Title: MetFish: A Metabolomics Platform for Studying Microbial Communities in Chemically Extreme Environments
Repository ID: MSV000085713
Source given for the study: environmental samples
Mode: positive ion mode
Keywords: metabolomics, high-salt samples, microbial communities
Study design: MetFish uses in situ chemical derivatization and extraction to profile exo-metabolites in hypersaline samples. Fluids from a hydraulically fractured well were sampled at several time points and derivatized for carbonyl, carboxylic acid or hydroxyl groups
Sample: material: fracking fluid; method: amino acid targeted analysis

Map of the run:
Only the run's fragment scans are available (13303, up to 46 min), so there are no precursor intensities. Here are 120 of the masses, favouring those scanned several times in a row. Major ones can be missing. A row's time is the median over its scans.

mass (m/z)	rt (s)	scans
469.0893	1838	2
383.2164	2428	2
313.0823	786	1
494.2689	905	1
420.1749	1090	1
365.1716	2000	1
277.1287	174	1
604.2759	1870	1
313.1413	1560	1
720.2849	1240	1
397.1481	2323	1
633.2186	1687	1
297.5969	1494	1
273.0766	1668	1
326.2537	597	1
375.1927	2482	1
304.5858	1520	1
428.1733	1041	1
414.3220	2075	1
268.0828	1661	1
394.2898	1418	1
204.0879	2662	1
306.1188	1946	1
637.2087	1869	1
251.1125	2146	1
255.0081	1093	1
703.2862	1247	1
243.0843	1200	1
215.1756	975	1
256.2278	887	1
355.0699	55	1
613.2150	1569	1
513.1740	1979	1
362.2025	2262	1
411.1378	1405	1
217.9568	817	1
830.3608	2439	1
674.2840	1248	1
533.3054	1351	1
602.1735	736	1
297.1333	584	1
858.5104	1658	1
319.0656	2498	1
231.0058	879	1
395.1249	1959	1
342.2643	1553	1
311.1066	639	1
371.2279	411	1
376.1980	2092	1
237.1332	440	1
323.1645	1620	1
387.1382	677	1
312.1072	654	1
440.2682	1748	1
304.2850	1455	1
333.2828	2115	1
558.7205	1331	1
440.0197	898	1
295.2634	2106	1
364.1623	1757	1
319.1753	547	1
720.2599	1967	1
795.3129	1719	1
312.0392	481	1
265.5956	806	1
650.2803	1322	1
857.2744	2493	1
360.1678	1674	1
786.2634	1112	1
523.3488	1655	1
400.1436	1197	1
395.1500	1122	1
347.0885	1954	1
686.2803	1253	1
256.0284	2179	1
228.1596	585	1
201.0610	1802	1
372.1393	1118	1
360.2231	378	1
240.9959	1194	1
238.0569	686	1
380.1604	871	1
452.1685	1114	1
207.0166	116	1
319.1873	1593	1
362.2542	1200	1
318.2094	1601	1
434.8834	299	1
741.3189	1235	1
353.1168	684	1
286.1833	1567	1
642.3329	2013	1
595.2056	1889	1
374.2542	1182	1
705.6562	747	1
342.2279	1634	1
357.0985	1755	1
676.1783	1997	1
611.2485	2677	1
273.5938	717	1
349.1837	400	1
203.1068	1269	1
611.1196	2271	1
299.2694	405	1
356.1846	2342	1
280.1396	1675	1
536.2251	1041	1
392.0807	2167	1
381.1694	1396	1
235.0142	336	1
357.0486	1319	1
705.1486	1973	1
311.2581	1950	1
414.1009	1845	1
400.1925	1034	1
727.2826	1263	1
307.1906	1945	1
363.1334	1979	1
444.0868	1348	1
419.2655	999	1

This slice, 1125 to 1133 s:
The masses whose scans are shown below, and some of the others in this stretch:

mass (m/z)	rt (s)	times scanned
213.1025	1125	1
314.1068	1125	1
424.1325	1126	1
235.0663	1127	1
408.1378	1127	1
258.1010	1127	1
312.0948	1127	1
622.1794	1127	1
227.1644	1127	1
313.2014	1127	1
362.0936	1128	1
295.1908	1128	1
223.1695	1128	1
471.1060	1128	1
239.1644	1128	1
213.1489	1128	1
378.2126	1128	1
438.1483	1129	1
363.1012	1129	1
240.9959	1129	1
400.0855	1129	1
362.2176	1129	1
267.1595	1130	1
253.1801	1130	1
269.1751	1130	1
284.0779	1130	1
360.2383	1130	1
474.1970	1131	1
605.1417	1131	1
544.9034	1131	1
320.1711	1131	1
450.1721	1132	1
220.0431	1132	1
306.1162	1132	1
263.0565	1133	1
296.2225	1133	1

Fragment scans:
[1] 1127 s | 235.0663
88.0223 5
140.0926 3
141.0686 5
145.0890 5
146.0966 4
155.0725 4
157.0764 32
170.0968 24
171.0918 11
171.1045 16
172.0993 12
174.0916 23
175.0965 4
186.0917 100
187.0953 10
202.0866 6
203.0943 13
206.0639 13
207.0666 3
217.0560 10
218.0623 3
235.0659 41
Likely calcium adduct ion: CaC6H17N3O2S+.

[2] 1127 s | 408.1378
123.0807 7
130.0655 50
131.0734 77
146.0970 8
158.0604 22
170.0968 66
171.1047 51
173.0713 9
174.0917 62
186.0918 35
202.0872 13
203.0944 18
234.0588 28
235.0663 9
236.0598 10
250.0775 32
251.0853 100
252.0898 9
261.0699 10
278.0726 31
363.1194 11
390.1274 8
Likely formula C22H21N3O3S ([M+H]+, ion C22H22N3O3S+).
Annotated peaks: m/z 390.1274 C22H20N3O2S+ | m/z 363.1194 C21H19N2O2S+ | m/z 261.0699 C13H13N2O2S+ | m/z 251.0853 C12H15N2O2S+ | m/z 250.0775 C12H14N2O2S+• | m/z 234.0588 C12H12NO2S+ | m/z 203.0944 C12H13NO2+• | m/z 202.0872 C12H12NO2+ | m/z 186.0918 C12H12NO+ | m/z 173.0713 C10H9N2O+ | m/z 158.0604 C10H8NO+ | m/z 146.0970 C10H12N+ | m/z 131.0734 C9H9N+• | m/z 130.0655 C9H8N+ | m/z 123.0807 C8H11O+

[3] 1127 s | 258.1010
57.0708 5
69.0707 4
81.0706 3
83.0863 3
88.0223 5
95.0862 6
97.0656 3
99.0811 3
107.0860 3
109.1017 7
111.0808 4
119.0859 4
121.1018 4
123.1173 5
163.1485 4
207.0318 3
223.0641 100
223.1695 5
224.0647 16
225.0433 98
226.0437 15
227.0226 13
Likely siloxane background ion.

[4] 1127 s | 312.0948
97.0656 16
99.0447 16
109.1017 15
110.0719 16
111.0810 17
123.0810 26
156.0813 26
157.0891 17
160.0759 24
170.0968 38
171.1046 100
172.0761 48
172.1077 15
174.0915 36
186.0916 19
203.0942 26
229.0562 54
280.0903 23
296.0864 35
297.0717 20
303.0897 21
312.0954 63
By mass alone: 156.0813 C11H10N+, 123.0810 C8H11O+, 111.0810 C7H11O+, 110.0719 C5H8N3+, 109.1017 C8H13+, 99.0447 C5H7O2+, 97.0656 C6H9O+. Commonly read as 110.0719 (histidine immonium), though other structures fit.

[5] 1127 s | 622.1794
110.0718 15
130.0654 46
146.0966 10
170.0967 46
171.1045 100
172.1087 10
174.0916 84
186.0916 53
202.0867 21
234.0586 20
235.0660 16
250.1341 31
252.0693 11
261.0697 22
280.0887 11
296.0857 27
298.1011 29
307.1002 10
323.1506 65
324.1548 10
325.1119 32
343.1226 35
Tentatively CN(C)c1cccc2c(S(=O)(=O)NC(Cc3cn(S(=O)(=O)c4cccc5c(N(C)C)cccc45)cn3)C(=O)O)cccc12 (C30H31N5O6S2, [M+H]+).
Annotated peaks: m/z 343.1226 C16H23O6S+ | m/z 325.1119 C16H21O5S+ | m/z 235.0660 C10H11N4OS+ | m/z 234.0586 C12H12NO2S+ | m/z 202.0867 C12H12NO2+ | m/z 186.0916 C12H12NO+ | m/z 146.0966 C10H12N+ | m/z 130.0654 C9H8N+ | m/z 110.0718 C5H8N3+
Structure candidates for C30H31N5O6S2 [M+H]+, most likely first: CN(C)c1cccc2c(S(=O)(=O)NC(Cc3cn(S(=O)(=O)c4cccc5c(N(C)C)cccc45)cn3)C(=O)O)cccc12: 69% | none of these: 31%

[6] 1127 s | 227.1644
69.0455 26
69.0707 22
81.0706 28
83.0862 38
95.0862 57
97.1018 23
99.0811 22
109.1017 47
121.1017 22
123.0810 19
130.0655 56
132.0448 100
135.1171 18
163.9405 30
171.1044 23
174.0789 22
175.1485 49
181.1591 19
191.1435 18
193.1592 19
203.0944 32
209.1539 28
The ion is C13H23O3+.
Annotated peaks: m/z 209.1539 C13H21O2+ | m/z 191.1435 C13H19O+ | m/z 181.1591 C12H21O+ | m/z 135.1171 C10H15+ | m/z 123.0810 C8H11O+ | m/z 121.1017 C9H13+ | m/z 109.1017 C8H13+ | m/z 99.0811 C6H11O+ | m/z 97.1018 C7H13+ | m/z 95.0862 C7H11+ | m/z 83.0862 C6H11+ | m/z 81.0706 C6H9+ | m/z 69.0707 C5H9+

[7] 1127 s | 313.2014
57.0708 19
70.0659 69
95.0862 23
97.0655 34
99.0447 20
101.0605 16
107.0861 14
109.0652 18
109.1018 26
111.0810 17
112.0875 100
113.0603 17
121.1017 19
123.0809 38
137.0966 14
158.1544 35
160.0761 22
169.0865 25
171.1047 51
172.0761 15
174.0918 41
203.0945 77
By mass alone: 137.0966 C9H13O+, 123.0809 C8H11O+, 121.1017 C9H13+, 113.0603 C6H9O2+, 112.0875 C5H10N3+, 111.0810 C7H11O+, 109.1018 C8H13+, 109.0652 C7H9O+, 107.0861 C8H11+, 101.0605 C5H9O2+, 99.0447 C5H7O2+, 97.0655 C6H9O+, 95.0862 C7H11+, 70.0659 C4H8N+, 57.0708 C4H9+. Commonly read as 70.0659 (proline immonium), though other structures fit.

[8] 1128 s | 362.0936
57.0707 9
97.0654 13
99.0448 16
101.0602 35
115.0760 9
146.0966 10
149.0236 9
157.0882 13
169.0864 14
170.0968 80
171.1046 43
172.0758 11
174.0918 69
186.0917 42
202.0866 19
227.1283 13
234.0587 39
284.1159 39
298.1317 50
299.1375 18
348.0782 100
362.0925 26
Tentative composition C15H16N5O4S+.
Annotated peaks: m/z 362.0925 C15H16N5O4S+ precursor | m/z 348.0782 C14H14N5O4S+ | m/z 298.1317 C15H16N5O2+ | m/z 284.1159 C14H14N5O2+ | m/z 234.0587 C12H12NO2S+ | m/z 202.0866 C12H12NO2+ | m/z 186.0917 C12H12NO+ | m/z 172.0758 C11H10NO+ | m/z 169.0864 C9H13O3+ | m/z 149.0236 C8H5O3+ | m/z 146.0966 C10H12N+ | m/z 115.0760 C6H11O2+ | m/z 101.0602 C5H9O2+ | m/z 99.0448 C5H7O2+ | m/z 97.0654 C6H9O+ | m/z 57.0707 C4H9+
Structure candidates for C15H15N5O4S [M+H]+, most likely first: CN(C)c1cccc2c(S(=O)(=O)Nc3n[nH]c(C(=O)O)n3)cccc12 (in silico): 10% | none of these: 90%

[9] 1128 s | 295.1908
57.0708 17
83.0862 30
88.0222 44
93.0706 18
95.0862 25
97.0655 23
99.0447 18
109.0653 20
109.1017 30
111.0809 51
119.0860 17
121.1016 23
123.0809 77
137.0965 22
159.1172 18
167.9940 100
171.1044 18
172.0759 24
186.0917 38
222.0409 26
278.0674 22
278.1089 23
The ion is C17H27O4+.
Annotated peaks: m/z 159.1172 C12H15+ | m/z 137.0965 C9H13O+ | m/z 123.0809 C8H11O+ | m/z 121.1016 C9H13+ | m/z 119.0860 C9H11+ | m/z 111.0809 C7H11O+ | m/z 109.1017 C8H13+ | m/z 109.0653 C7H9O+ | m/z 99.0447 C5H7O2+ | m/z 97.0655 C6H9O+ | m/z 95.0862 C7H11+ | m/z 93.0706 C7H9+ | m/z 83.0862 C6H11+ | m/z 57.0708 C4H9+
Structure candidates for C17H26O4 [M+H]+, most likely first: Phytuberin, CC(=O)OC(C)(C)C1CCC2(C)COC3(C)C=COC23C1: 13% | CC(C)CC12OC(CCC1=O)C(C)(C)C(=O)CCCC2=O: 3% | none of these: 84%

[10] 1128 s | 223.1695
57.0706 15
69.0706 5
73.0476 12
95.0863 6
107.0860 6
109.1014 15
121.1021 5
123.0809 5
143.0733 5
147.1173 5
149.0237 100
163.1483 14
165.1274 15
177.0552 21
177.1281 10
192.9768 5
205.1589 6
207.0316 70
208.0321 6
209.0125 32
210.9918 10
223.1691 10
Tentative composition C14H23O2+. The call may need more than this one scan.

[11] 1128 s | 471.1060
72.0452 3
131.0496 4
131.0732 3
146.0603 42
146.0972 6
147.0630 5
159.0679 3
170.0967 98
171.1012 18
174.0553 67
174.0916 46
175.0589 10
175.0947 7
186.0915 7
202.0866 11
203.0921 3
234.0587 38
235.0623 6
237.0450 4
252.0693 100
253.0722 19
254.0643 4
By mass alone: 146.0972 C10H12N+.

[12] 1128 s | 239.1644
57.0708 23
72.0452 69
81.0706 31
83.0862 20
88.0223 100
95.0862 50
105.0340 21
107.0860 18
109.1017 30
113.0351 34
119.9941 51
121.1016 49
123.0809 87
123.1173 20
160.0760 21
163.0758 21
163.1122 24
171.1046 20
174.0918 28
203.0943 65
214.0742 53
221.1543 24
Tentative composition C14H23O3+.
Annotated peaks: m/z 221.1543 C14H21O2+ | m/z 163.1122 C11H15O+ | m/z 123.1173 C9H15+ | m/z 123.0809 C8H11O+ | m/z 121.1016 C9H13+ | m/z 109.1017 C8H13+ | m/z 107.0860 C8H11+ | m/z 105.0340 C7H5O+ | m/z 95.0862 C7H11+ | m/z 83.0862 C6H11+ | m/z 81.0706 C6H9+ | m/z 57.0708 C4H9+

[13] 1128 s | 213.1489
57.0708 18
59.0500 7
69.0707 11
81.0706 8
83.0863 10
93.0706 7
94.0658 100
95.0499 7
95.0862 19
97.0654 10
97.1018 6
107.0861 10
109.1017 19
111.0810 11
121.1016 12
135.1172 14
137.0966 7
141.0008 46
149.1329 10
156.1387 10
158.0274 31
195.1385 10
The ion is C12H21O3+.

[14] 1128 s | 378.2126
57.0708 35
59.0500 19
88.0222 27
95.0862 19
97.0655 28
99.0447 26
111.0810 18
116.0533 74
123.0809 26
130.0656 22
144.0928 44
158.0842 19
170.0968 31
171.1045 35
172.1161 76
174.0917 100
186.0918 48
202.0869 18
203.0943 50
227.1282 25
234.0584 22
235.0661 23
By mass alone: 130.0656 C9H8N+, 123.0809 C8H11O+, 111.0810 C7H11O+, 99.0447 C5H7O2+, 97.0655 C6H9O+, 95.0862 C7H11+, 59.0500 C3H7O+, 57.0708 C4H9+. Commonly read as 130.0656 (indole methylene), though other structures fit.

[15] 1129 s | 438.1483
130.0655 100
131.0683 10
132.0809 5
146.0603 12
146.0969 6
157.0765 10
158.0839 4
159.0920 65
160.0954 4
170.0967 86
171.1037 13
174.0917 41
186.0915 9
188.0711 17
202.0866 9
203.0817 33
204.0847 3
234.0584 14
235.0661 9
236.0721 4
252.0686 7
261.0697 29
Tentatively CN(C)c1cccc2c(S(=O)(=O)NC(Cc3c[nH]c4ccccc34)C(=O)O)cccc12 (C23H23N3O4S, [M+H]+).
Annotated peaks: m/z 261.0697 C13H13N2O2S+ | m/z 203.0817 C11H11N2O2+ | m/z 202.0866 C12H12NO2+ | m/z 188.0711 C11H10NO2+ | m/z 186.0915 C12H12NO+ | m/z 159.0920 C10H11N2+ | m/z 157.0765 C10H9N2+ | m/z 146.0969 C10H12N+ | m/z 146.0603 C9H8NO+ | m/z 132.0809 C9H10N+ | m/z 130.0655 C9H8N+
Structure candidates for C23H23N3O4S [M+H]+, most likely first: CN(C)c1cccc2c(S(=O)(=O)NC(Cc3c[nH]c4ccccc34)C(=O)O)cccc12: 59% | none of these: 41%

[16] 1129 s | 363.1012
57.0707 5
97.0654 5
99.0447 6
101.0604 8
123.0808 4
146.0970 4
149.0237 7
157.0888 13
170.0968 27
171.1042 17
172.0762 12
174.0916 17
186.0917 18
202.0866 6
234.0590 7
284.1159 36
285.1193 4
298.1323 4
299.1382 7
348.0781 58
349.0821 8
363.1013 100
Tentative composition C17H19N2O5S+.
Annotated peaks: m/z 363.1013 C17H19N2O5S+ precursor | m/z 348.0781 C16H16N2O5S+• | m/z 284.1159 C16H16N2O3+• | m/z 234.0590 C12H12NO2S+ | m/z 202.0866 C12H12NO2+ | m/z 186.0917 C12H12NO+ | m/z 172.0762 C11H10NO+ | m/z 157.0888 C11H11N+• | m/z 149.0237 C8H5O3+ | m/z 146.0970 C10H12N+ | m/z 123.0808 C8H11O+ | m/z 101.0604 C5H9O2+ | m/z 99.0447 C5H7O2+ | m/z 97.0654 C6H9O+ | m/z 57.0707 C4H9+
Structure candidates, most likely first: CN(C)c1cccc2c(S(=O)(=O)N3C(=O)CCC3C(=O)O)cccc12 as [M+H]+ (in silico): 6% | CN(C)c1cccc2c(S(=O)(=O)NC(CCC(=O)O)C(=O)O)cccc12 as [M+H-H2O]+: 5% | none of these: 89%

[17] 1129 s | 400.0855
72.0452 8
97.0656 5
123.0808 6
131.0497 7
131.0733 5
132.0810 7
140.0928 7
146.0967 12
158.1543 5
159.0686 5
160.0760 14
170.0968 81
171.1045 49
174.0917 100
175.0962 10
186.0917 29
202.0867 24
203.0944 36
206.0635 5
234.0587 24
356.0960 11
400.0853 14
Neutral losses: CO2 to 356.0960. Candidate ion formulas, none certain: C20H18NO6S+, score 0.61. Top candidate: [M+H]+ of C20H17NO6S. If C20H18NO6S+: assigned product ions: 356.0960 C19H18NO4S+, 234.0587 C12H12NO2S+, 206.0635 C11H12NOS+, 202.0867 C12H12NO2+, 186.0917 C12H12NO+, 160.0760 C10H10NO+, 146.0967 C10H12N+, 132.0810 C9H10N+, 131.0497 C9H7O+, 123.0808 C8H11O+, 97.0656 C6H9O+, 72.0452 C3H6NO+.

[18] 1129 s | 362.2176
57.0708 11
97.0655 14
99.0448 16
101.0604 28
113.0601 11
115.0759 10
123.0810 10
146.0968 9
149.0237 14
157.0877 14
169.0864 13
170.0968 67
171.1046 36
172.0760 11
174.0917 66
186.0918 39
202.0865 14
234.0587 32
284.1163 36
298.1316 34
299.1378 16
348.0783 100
By mass alone: 146.0968 C10H12N+, 123.0810 C8H11O+, 115.0759 C6H11O2+, 113.0601 C6H9O2+, 101.0604 C5H9O2+, 99.0448 C5H7O2+, 97.0655 C6H9O+, 57.0708 C4H9+.

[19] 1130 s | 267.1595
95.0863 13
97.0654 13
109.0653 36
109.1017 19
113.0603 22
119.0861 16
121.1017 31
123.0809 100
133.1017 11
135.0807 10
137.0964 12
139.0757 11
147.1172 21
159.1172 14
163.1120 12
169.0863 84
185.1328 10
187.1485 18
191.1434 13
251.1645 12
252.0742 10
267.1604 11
The ion is C15H23O4+.
Annotated peaks: m/z 267.1604 C15H23O4+ precursor | m/z 191.1434 C13H19O+ | m/z 187.1485 C14H19+ | m/z 185.1328 C14H17+ | m/z 169.0863 C9H13O3+ | m/z 163.1120 C11H15O+ | m/z 159.1172 C12H15+ | m/z 147.1172 C11H15+ | m/z 139.0757 C8H11O2+ | m/z 137.0964 C9H13O+ | m/z 135.0807 C9H11O+ | m/z 133.1017 C10H13+ | m/z 123.0809 C8H11O+ | m/z 121.1017 C9H13+ | m/z 119.0861 C9H11+ | m/z 113.0603 C6H9O2+ | m/z 109.1017 C8H13+ | m/z 109.0653 C7H9O+ | m/z 97.0654 C6H9O+ | m/z 95.0863 C7H11+

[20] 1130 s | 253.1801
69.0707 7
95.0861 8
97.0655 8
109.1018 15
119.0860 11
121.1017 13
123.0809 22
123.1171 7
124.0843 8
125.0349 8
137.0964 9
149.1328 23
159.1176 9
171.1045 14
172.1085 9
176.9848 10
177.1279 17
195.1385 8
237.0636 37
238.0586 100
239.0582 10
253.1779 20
Likely formula C15H24O3 ([M+H]+, ion C15H25O3+).

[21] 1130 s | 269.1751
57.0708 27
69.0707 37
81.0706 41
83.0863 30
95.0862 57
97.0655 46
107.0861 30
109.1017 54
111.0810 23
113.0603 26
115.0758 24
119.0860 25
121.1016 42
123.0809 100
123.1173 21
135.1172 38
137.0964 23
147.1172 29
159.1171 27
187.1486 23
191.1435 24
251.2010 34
Likely formula C15H24O4 ([M+H]+, ion C15H25O4+).
Annotated peaks: m/z 191.1435 C13H19O+ | m/z 187.1486 C14H19+ | m/z 159.1171 C12H15+ | m/z 147.1172 C11H15+ | m/z 137.0964 C9H13O+ | m/z 135.1172 C10H15+ | m/z 123.1173 C9H15+ | m/z 123.0809 C8H11O+ | m/z 121.1016 C9H13+ | m/z 119.0860 C9H11+ | m/z 115.0758 C6H11O2+ | m/z 113.0603 C6H9O2+ | m/z 111.0810 C7H11O+ | m/z 109.1017 C8H13+ | m/z 107.0861 C8H11+ | m/z 97.0655 C6H9O+ | m/z 95.0862 C7H11+ | m/z 83.0863 C6H11+ | m/z 81.0706 C6H9+ | m/z 69.0707 C5H9+ | m/z 57.0708 C4H9+

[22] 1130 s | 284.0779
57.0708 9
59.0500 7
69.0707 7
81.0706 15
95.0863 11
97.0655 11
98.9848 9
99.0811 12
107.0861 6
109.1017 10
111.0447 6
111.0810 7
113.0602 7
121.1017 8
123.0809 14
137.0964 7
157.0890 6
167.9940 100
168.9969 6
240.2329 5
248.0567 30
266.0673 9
Likely formula C13H17NO2S2 ([M+H]+, ion C13H18NO2S2+).
Annotated peaks: m/z 266.0673 C13H16NOS2+ | m/z 248.0567 C13H14NS2+ | m/z 167.9940 C7H6NS2+ | m/z 137.0964 C9H13O+ | m/z 123.0809 C8H11O+ | m/z 121.1017 C9H13+ | m/z 113.0602 C6H9O2+ | m/z 111.0810 C7H11O+ | m/z 111.0447 C6H7O2+ | m/z 109.1017 C8H13+ | m/z 107.0861 C8H11+ | m/z 99.0811 C6H11O+ | m/z 97.0655 C6H9O+ | m/z 95.0863 C7H11+ | m/z 81.0706 C6H9+ | m/z 69.0707 C5H9+ | m/z 59.0500 C3H7O+ | m/z 57.0708 C4H9+

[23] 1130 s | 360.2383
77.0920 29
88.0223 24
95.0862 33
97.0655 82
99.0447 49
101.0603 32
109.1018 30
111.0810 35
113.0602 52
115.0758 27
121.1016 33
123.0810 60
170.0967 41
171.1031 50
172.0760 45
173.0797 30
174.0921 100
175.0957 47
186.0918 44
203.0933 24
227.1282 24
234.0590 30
Tentative composition C18H34NO6+.
Annotated peaks: m/z 227.1282 C12H19O4+ | m/z 203.0933 C9H15O5+ | m/z 186.0918 C12H12NO+ | m/z 172.0760 C11H10NO+ | m/z 123.0810 C8H11O+ | m/z 121.1016 C9H13+ | m/z 115.0758 C6H11O2+ | m/z 113.0602 C6H9O2+ | m/z 111.0810 C7H11O+ | m/z 109.1018 C8H13+ | m/z 101.0603 C5H9O2+ | m/z 99.0447 C5H7O2+ | m/z 97.0655 C6H9O+ | m/z 95.0862 C7H11+

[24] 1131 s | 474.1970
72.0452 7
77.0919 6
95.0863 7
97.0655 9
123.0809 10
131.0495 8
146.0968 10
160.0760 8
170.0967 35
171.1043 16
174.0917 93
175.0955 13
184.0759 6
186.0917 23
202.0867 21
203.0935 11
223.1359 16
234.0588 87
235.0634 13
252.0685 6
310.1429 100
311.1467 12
By mass alone: 146.0968 C10H12N+, 123.0809 C8H11O+, 97.0655 C6H9O+, 95.0863 C7H11+, 72.0452 C3H6NO+.

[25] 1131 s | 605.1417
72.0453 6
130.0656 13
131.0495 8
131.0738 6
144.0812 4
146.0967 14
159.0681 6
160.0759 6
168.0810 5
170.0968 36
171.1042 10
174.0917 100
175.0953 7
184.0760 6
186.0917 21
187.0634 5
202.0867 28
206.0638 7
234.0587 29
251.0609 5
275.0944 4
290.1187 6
By mass alone: 146.0967 C10H12N+, 130.0656 C9H8N+, 72.0453 C3H6NO+.

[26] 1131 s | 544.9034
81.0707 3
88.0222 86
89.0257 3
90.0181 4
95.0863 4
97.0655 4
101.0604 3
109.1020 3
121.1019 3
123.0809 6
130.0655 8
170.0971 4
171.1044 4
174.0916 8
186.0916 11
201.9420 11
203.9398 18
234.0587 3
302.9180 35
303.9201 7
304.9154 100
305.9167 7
By mass alone: 130.0655 C9H8N+, 123.0809 C8H11O+.

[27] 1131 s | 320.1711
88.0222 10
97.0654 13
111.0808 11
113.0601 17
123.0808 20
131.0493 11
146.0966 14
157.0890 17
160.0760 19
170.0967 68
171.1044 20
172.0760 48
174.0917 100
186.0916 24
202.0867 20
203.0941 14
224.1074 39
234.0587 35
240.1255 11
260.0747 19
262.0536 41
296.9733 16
Tentative composition C14H26NO7+. The call may need more than this one scan.
Annotated peaks: m/z 202.0867 C12H12NO2+ | m/z 186.0916 C12H12NO+ | m/z 172.0760 C11H10NO+ | m/z 160.0760 C10H10NO+ | m/z 157.0890 C11H11N+• | m/z 131.0493 C9H7O+ | m/z 123.0808 C8H11O+ | m/z 113.0601 C6H9O2+ | m/z 111.0808 C7H11O+ | m/z 97.0654 C6H9O+

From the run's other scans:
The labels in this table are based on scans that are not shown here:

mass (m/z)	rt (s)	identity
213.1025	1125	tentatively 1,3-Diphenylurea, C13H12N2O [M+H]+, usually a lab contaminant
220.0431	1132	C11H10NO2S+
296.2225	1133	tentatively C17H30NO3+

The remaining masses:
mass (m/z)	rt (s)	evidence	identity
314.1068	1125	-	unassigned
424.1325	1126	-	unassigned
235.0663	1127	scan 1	probably a calcium adduct ion
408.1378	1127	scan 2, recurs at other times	probably C22H21N3O3S [M+H]+ (perhaps background, or a peak's tail)
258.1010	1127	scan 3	probably a siloxane background ion
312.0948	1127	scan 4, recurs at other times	unassigned (perhaps background, or a peak's tail)
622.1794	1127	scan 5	tentatively CN(C)c1cccc2c(S(=O)(=O)NC(Cc3cn(S(=O)(=O)c4cccc5c(N(C)C)cccc45)cn3)C(=O)O)cccc12, C30H31N5O6S2 [M+H]+
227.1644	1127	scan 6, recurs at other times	C13H23O3+ (perhaps background, or a peak's tail)
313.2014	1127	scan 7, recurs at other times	unassigned (perhaps background, or a peak's tail)
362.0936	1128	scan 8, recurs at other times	tentatively C15H16N5O4S+ (perhaps background, or a peak's tail)
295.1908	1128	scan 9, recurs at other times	C17H27O4+ (perhaps background, or a peak's tail)
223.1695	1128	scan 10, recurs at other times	tentatively C14H23O2+ (perhaps background, or a peak's tail)
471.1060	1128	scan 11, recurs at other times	unassigned (perhaps background, or a peak's tail)
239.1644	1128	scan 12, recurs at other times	tentatively C14H23O3+ (perhaps background, or a peak's tail)
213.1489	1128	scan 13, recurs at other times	probably C12H21O3+ (perhaps background, or a peak's tail)
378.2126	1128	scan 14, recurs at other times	unassigned (perhaps background, or a peak's tail)
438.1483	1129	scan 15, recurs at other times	tentatively CN(C)c1cccc2c(S(=O)(=O)NC(Cc3c[nH]c4ccccc34)C(=O)O)cccc12, C23H23N3O4S [M+H]+ (perhaps background, or a peak's tail)
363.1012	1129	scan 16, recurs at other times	tentatively C17H19N2O5S+ (perhaps background, or a peak's tail)
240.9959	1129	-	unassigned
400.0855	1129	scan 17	unassigned
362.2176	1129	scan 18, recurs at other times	unassigned (perhaps background, or a peak's tail)
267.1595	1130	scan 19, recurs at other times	C15H23O4+ (perhaps background, or a peak's tail)
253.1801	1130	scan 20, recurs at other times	probably C15H24O3 [M+H]+ (perhaps background, or a peak's tail)
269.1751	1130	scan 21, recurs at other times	probably C15H24O4 [M+H]+ (perhaps background, or a peak's tail)
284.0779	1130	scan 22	probably C13H17NO2S2 [M+H]+
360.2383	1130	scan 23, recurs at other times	tentatively C18H34NO6+ (perhaps background, or a peak's tail)
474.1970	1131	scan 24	unassigned
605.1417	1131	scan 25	unassigned
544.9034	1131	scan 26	unassigned
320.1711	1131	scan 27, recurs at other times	tentatively C14H26NO7+ (perhaps background, or a peak's tail)
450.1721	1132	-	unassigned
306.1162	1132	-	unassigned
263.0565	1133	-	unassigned